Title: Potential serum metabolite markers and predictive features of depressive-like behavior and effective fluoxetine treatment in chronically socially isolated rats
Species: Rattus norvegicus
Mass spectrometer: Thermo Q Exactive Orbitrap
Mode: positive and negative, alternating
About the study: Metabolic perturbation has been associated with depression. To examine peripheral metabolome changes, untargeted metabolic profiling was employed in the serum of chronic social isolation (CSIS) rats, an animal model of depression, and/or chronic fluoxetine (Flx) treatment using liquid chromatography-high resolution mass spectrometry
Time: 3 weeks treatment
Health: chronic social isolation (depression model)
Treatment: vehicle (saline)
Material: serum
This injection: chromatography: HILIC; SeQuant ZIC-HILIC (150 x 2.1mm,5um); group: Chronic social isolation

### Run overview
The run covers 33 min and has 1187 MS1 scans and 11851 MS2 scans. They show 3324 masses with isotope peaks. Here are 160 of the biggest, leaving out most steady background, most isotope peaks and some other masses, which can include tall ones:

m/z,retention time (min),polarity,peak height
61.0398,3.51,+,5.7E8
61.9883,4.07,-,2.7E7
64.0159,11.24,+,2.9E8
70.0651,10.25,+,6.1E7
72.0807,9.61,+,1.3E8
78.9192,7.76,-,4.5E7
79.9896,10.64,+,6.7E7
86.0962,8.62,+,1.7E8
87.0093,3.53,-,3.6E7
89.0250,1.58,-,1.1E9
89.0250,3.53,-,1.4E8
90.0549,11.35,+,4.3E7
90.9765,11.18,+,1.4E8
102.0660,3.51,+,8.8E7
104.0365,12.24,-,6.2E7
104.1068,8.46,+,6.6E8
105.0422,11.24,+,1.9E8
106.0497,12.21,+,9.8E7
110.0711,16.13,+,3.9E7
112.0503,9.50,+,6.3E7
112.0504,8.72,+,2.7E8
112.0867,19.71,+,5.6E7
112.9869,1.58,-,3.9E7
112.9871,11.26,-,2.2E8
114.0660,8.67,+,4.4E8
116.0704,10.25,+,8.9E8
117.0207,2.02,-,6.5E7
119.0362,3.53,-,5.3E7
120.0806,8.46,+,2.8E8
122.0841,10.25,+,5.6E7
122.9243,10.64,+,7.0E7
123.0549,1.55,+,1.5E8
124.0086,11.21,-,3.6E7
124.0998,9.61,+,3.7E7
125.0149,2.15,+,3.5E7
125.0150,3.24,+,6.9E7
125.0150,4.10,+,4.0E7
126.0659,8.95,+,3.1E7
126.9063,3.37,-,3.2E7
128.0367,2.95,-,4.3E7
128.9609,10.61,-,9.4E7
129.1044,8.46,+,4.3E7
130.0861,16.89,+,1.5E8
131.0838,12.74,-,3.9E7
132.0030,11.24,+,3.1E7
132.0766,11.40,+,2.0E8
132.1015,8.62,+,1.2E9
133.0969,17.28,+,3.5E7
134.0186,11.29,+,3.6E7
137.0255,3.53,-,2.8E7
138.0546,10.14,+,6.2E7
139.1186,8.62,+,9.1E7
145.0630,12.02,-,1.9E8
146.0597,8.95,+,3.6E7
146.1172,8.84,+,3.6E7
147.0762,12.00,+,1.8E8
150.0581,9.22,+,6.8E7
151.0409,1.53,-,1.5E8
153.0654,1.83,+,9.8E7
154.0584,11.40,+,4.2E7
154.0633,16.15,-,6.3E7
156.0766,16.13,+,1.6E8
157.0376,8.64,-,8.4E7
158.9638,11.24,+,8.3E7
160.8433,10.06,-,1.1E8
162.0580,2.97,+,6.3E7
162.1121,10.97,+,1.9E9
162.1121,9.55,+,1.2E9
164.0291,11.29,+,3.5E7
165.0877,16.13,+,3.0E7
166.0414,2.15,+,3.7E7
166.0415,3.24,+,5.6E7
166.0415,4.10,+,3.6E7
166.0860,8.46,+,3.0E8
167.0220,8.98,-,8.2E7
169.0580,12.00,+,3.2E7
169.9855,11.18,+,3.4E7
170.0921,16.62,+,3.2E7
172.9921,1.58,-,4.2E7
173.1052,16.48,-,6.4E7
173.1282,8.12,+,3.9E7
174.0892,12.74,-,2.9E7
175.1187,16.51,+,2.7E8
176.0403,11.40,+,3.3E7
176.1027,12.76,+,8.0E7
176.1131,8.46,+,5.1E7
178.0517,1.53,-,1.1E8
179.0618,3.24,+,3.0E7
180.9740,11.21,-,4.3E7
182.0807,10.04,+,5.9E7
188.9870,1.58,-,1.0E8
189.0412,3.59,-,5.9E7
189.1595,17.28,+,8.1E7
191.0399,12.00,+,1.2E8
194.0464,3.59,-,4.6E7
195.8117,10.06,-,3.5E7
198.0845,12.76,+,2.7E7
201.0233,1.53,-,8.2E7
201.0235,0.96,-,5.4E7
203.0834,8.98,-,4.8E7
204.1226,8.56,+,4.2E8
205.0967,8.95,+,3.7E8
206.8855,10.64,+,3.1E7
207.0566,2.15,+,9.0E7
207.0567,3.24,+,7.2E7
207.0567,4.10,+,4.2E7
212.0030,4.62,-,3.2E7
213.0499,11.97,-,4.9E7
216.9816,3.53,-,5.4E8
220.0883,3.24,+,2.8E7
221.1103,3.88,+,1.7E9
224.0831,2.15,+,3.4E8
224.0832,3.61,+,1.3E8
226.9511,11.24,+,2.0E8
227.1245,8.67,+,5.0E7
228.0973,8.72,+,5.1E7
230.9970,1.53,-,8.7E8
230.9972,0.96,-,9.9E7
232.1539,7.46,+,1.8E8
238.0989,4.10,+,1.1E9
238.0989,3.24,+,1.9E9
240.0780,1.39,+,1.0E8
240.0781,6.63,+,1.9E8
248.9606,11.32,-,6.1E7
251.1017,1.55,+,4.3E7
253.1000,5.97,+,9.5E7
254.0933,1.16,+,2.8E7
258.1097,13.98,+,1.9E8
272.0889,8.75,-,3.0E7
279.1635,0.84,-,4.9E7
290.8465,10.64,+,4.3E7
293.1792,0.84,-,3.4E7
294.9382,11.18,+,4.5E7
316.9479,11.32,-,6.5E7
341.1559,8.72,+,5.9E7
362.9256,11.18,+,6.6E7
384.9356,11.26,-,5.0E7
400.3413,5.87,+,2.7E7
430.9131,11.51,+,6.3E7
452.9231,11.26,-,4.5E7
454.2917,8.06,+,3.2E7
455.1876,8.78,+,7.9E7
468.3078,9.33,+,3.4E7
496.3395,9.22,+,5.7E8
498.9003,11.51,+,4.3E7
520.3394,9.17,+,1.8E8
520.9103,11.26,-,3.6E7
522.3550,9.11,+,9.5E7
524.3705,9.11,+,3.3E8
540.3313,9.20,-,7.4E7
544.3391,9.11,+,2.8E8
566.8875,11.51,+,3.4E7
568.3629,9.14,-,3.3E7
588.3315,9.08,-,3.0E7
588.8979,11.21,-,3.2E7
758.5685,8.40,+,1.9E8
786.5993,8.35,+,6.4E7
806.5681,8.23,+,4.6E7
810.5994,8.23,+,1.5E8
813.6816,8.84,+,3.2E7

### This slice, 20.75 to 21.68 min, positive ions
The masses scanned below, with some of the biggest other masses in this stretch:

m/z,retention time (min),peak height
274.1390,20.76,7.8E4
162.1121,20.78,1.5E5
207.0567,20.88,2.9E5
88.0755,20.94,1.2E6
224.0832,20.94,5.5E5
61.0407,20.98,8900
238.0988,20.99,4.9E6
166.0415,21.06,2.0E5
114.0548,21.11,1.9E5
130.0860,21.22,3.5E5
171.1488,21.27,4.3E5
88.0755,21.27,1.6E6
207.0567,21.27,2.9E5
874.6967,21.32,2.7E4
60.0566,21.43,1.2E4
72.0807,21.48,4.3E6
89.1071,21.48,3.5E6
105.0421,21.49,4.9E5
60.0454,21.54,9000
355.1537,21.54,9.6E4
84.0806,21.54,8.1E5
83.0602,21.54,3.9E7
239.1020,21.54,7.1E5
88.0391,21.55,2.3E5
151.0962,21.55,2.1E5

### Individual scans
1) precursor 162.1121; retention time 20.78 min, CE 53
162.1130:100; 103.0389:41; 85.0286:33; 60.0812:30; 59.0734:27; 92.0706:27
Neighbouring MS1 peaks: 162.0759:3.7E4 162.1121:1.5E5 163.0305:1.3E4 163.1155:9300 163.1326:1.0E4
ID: Composition C7H16NO3+; not identified further. (p = 1.00).
Peaks:
  162.1130 precursor
  103.0389 C4H7O3+ (C3H9N lost)
  92.0706 C3H10NO2+ (C4H6O lost)
  85.0286 C4H5O2+
  60.0812 C3H10N+

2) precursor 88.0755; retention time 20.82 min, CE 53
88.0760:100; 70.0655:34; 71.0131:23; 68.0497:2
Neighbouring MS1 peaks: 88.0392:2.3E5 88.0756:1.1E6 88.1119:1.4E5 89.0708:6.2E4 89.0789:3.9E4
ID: Ion C4H10NO+, likely [M+H]+ of C4H9NO; structure open. (p = 0.93).
Possible structures for C4H9NO [M+H]+ (probability):
  2-(1-Aziridinyl)ethanol, OCCN1CC1 (0.17)
  pyrrolidin-3-ol, OC1CCNC1 (0.06)
  Morpholine, C1COCCN1 (0.06)
  3-aminobutan-2-one, CC(=O)C(C)N (0.04)
  not listed (0.67)
Peaks:
  88.0760 precursor
  70.0655 C4H8N+ (H2O lost)

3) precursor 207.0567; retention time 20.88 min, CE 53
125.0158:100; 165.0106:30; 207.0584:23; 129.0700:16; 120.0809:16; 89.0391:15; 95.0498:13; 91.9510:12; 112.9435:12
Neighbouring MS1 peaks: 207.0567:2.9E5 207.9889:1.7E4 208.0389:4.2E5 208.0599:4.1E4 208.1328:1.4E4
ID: Formula only (level 4): ion C12H12ClO+; adduct uncertain.
Peaks:
  207.0584 precursor
  165.0106 C9H6ClO+ (C3H6 lost)
  129.0700 C10H9+ (C2H3ClO lost)
  125.0158 C7H6Cl+ (C5H6O lost)
  95.0498 C6H7O+
  89.0391 C7H5+

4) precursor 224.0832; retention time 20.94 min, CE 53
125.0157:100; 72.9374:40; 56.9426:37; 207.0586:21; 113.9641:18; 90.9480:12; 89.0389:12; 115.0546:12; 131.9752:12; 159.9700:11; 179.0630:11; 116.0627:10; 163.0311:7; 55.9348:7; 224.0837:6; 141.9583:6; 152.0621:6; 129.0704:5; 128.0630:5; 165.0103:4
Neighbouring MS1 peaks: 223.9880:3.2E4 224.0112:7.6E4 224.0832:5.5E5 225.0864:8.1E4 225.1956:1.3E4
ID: Composition C12H15ClNO+; not identified further. (p = 1.00).
Peaks:
  224.0837 precursor
  207.0586 C12H12ClO+ (NH3 lost)
  179.0630 C11H12Cl+ (CH3NO lost)
  165.0103 C9H6ClO+ (C3H9N lost)
  163.0311 C10H8Cl+ (C2H7NO lost)
  129.0704 C10H9+ (C2H6ClNO lost)
  125.0157 C7H6Cl+ (C5H9NO lost)
  116.0627 C9H8+•
  115.0546 C9H7+
  89.0389 C7H5+

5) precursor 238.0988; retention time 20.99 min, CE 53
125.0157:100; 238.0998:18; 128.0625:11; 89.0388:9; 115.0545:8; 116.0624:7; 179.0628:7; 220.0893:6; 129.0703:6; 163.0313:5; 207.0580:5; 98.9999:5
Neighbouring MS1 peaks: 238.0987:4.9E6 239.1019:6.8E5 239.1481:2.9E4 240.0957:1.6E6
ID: Level 2: Ketamine | C13H16ClNO | [M+H]+ | CNC1(c2ccccc2Cl)CCCCC1=O.
Peaks:
  238.0998 precursor
  163.0313 C10H8Cl+ (C3H9NO lost)
  129.0703 C10H9+
  128.0625 C10H8+•
  125.0157 C7H6Cl+ chlorobenzyl
  115.0545 C9H7+
  98.9999 C5H4Cl+
  89.0388 C7H5+

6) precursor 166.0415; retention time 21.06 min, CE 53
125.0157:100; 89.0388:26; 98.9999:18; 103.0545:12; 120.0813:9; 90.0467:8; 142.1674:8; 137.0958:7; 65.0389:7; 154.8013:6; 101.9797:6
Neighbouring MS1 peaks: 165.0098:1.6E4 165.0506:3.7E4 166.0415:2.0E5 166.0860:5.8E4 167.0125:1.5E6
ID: Composition C9H9ClN+; not identified further. (p = 0.99).
Peaks:
  125.0157 C7H6Cl+ (C2H3N lost)
  103.0545 C8H7+ (CH2ClN lost)
  98.9999 C5H4Cl+ (C4H5N lost)
  89.0388 C7H5+ (C2H4ClN lost)
  65.0389 C5H5+

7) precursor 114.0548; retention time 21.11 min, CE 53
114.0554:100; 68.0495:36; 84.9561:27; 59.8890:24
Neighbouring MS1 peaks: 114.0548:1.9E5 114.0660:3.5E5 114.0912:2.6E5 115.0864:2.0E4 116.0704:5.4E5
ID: Ion C5H8NO2+, likely [M+H]+ of C5H7NO2; structure open. The spectrum may be mixed.

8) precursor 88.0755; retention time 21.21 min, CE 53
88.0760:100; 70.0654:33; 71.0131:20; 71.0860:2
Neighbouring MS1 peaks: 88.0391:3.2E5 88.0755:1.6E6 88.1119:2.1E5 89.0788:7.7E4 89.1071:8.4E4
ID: Ion C4H10NO+, likely [M+H]+ of C4H9NO; structure open. (p = 0.97).
Possible structures for C4H9NO [M+H]+ (probability):
  2-(1-Aziridinyl)ethanol, OCCN1CC1 (0.17)
  pyrrolidin-3-ol, OC1CCNC1 (0.06)
  3-aminobutan-2-one, CC(=O)C(C)N (0.05)
  not listed (0.72)
Peaks:
  88.0760 precursor
  70.0654 C4H8N+ (H2O lost)

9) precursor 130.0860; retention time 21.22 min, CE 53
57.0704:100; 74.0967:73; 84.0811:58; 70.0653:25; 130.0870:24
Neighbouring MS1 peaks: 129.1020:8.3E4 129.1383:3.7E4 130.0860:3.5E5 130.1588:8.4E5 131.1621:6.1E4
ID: Ion C6H12NO2+, likely [M+H]+ of C6H11NO2; structure open. (p = 0.93).
Possible structures for C6H11NO2 [M+H]+ (probability):
  2-iminohexanoic acid, CCCCC(=N)C(=O)O (0.04)
  2-imino-3-methylpentanoic acid, CCC(C)C(=N)C(=O)O (0.04)
  Pipecolic acid, O=C(O)C1CCCCN1 (0.03)
  not listed (0.89)
Peaks:
  130.0870 precursor
  84.0811 C5H10N+ (CH2O2 lost)
  74.0967 C4H12N+ (C2O2 lost)
  70.0653 C4H8N+ (C2H4O2 lost)
  57.0704 C4H9+ (C2H3NO2 lost)

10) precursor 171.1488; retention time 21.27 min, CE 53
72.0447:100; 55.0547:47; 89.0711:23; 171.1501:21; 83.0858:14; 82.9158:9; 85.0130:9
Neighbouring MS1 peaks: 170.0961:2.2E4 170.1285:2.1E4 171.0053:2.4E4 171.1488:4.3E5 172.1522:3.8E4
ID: Ion C9H19N2O+, likely [M+H]+ of C9H18N2O; structure open. (p = 0.97).
Possible structures for C9H18N2O [M+H]+ (probability):
  3-Cyclohexyl-1,1-dimethylurea, CN(C)C(=O)NC1CCCCC1 (0.40)
  not listed (0.60)
Peaks:
  171.1501 precursor
  89.0711 C3H9N2O+ (C6H10 lost)
  83.0858 C6H11+ (C3H8N2O lost)
  72.0447 C3H6NO+ (C6H13N lost)
  55.0547 C4H7+

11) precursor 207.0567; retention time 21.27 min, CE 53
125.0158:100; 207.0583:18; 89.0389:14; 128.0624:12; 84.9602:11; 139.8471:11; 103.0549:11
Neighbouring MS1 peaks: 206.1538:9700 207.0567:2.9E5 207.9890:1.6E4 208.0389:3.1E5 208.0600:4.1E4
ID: Ion formula probably C12H12ClO+. (p = 0.85).
Peaks:
  207.0583 precursor
  128.0624 C10H8+•
  125.0158 C7H6Cl+ (C5H6O lost)
  103.0549 C8H7+
  89.0389 C7H5+

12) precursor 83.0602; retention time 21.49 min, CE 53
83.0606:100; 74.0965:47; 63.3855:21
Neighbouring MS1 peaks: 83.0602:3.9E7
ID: Composition C4H7N2+; not identified further. This scan alone may not settle the call.

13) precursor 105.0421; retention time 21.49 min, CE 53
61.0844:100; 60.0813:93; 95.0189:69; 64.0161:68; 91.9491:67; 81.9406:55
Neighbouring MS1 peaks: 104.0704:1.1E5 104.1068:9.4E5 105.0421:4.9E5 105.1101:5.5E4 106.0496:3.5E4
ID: Composition C4H6N2Na+; not identified further. This ion alone may not settle the call. Much of the strong signal is not assigned to this ion.

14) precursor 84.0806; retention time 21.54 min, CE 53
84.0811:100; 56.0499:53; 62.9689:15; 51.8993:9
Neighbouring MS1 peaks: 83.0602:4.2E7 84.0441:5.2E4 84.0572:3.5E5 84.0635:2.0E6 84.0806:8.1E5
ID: Ion C5H10N+, likely [M+H]+ of C5H9N; structure open. (p = 0.81) The spectrum may be mixed.
Possible structures for C5H9N [M+H]+ (probability):
  2-Methylbutyronitrile, CCC(C)C#N (0.12)
  1-methyl-1-azaspiro[2.2]pentane, CN1CC12CC2 (0.03)
  not listed (0.85)
Peaks:
  84.0811 precursor
  56.0499 C3H6N+ (C2H4 lost)

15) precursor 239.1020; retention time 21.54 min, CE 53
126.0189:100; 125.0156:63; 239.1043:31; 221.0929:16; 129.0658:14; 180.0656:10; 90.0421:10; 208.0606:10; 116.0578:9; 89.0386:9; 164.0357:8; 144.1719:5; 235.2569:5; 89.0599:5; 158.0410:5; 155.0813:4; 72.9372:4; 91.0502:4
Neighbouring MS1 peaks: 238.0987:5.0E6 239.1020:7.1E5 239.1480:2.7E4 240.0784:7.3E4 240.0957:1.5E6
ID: Composition C13H17ClNO+; not identified further. The selected precursor is its M+1 isotope peak.

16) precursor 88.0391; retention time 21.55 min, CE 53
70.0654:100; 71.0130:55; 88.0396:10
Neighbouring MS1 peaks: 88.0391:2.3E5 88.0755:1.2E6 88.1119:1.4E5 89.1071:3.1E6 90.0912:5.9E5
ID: Composition C3H6NO2+; not identified further. The spectrum may be mixed.

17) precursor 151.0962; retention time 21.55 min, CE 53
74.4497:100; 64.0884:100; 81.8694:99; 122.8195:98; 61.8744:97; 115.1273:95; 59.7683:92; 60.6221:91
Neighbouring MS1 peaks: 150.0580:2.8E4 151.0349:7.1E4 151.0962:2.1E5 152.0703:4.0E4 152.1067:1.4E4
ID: Ion C6H15O4+, likely [M+H]+ of C6H14O4; structure open. Much of the strong signal is not assigned to this ion.

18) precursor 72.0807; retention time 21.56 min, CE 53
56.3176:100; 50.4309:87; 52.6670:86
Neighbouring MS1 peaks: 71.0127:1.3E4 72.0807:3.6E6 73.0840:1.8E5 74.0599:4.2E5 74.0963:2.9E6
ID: Composition C4H10N+; not identified further. This scan alone may not settle the call. Much of the strong signal is not assigned to this ion.

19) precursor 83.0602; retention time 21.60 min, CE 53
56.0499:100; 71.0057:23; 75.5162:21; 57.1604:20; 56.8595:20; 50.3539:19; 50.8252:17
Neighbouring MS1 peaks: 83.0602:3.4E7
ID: Composition C4H7N2+; not identified further. This scan alone may not settle the call. Much of the strong signal is not assigned to this ion.

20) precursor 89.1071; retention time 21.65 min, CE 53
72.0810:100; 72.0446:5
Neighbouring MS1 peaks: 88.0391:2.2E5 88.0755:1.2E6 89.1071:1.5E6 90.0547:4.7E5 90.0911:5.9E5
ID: [M+H]+ of C4H12N2: Putrescine, NCCCCN. (p = 0.91). Class: Organonitrogen compounds.
Possible structures for C4H12N2 [M+H]+ (probability):
  Putrescine, NCCCCN (0.91)
  not listed (0.09)
Peaks:
  72.0810 C4H10N+ (NH3 lost)

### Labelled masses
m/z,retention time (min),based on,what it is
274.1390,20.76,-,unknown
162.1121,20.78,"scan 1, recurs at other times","C7H16NO3+ (perhaps background, or a peak's tail)"
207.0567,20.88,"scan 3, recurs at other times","C12H12ClO+ (perhaps background, or a peak's tail)"
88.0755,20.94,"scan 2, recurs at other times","probably C4H9NO [M+H]+ (perhaps background, or a peak's tail)"
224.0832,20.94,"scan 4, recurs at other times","C12H15ClNO+ (perhaps background, or a peak's tail)"
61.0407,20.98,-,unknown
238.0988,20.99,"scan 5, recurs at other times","putatively Ketamine, C13H16ClNO [M+H]+ (perhaps background, or a peak's tail)"
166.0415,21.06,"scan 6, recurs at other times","C9H9ClN+ (perhaps background, or a peak's tail)"
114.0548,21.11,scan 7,probably C5H7NO2 [M+H]+ (the spectrum may be mixed)
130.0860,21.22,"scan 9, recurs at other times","probably C6H11NO2 [M+H]+ (perhaps background, or a peak's tail)"
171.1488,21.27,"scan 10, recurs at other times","probably C9H18N2O [M+H]+ (perhaps background, or a peak's tail)"
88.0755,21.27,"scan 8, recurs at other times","probably C4H9NO [M+H]+ (perhaps background, or a peak's tail)"
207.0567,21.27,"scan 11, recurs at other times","tentatively C12H12ClO+ (perhaps background, or a peak's tail)"
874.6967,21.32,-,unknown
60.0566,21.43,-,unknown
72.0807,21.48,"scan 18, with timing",probably [M+H-NH3]+ of the molecule that gives 89.1071 (Putrescine)
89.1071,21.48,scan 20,"Putrescine, C4H12N2 [M+H]+"
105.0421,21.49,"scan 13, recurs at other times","probably C4H6N2Na+ (the spectrum may be mixed) (perhaps background, or a peak's tail)"
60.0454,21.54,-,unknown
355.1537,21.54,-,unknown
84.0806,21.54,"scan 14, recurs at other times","probably C5H9N [M+H]+ (the spectrum may be mixed) (perhaps background, or a peak's tail)"
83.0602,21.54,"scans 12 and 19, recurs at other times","probably C4H7N2+ (perhaps background, or a peak's tail)"
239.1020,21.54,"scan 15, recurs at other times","perhaps an isotope peak of C13H17ClNO+ (perhaps background, or a peak's tail)"
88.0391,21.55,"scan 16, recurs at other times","probably C3H6NO2+ (the spectrum may be mixed) (perhaps background, or a peak's tail)"
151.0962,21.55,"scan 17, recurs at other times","probably C6H14O4 [M+H]+ (the spectrum may be mixed) (perhaps background, or a peak's tail)"

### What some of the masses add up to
- At 21.48 min, 2 masses probably come from one molecule, Putrescine (C4H12N2): 89.1071 [M+H]+ and 72.0807 [M+H-NH3]+.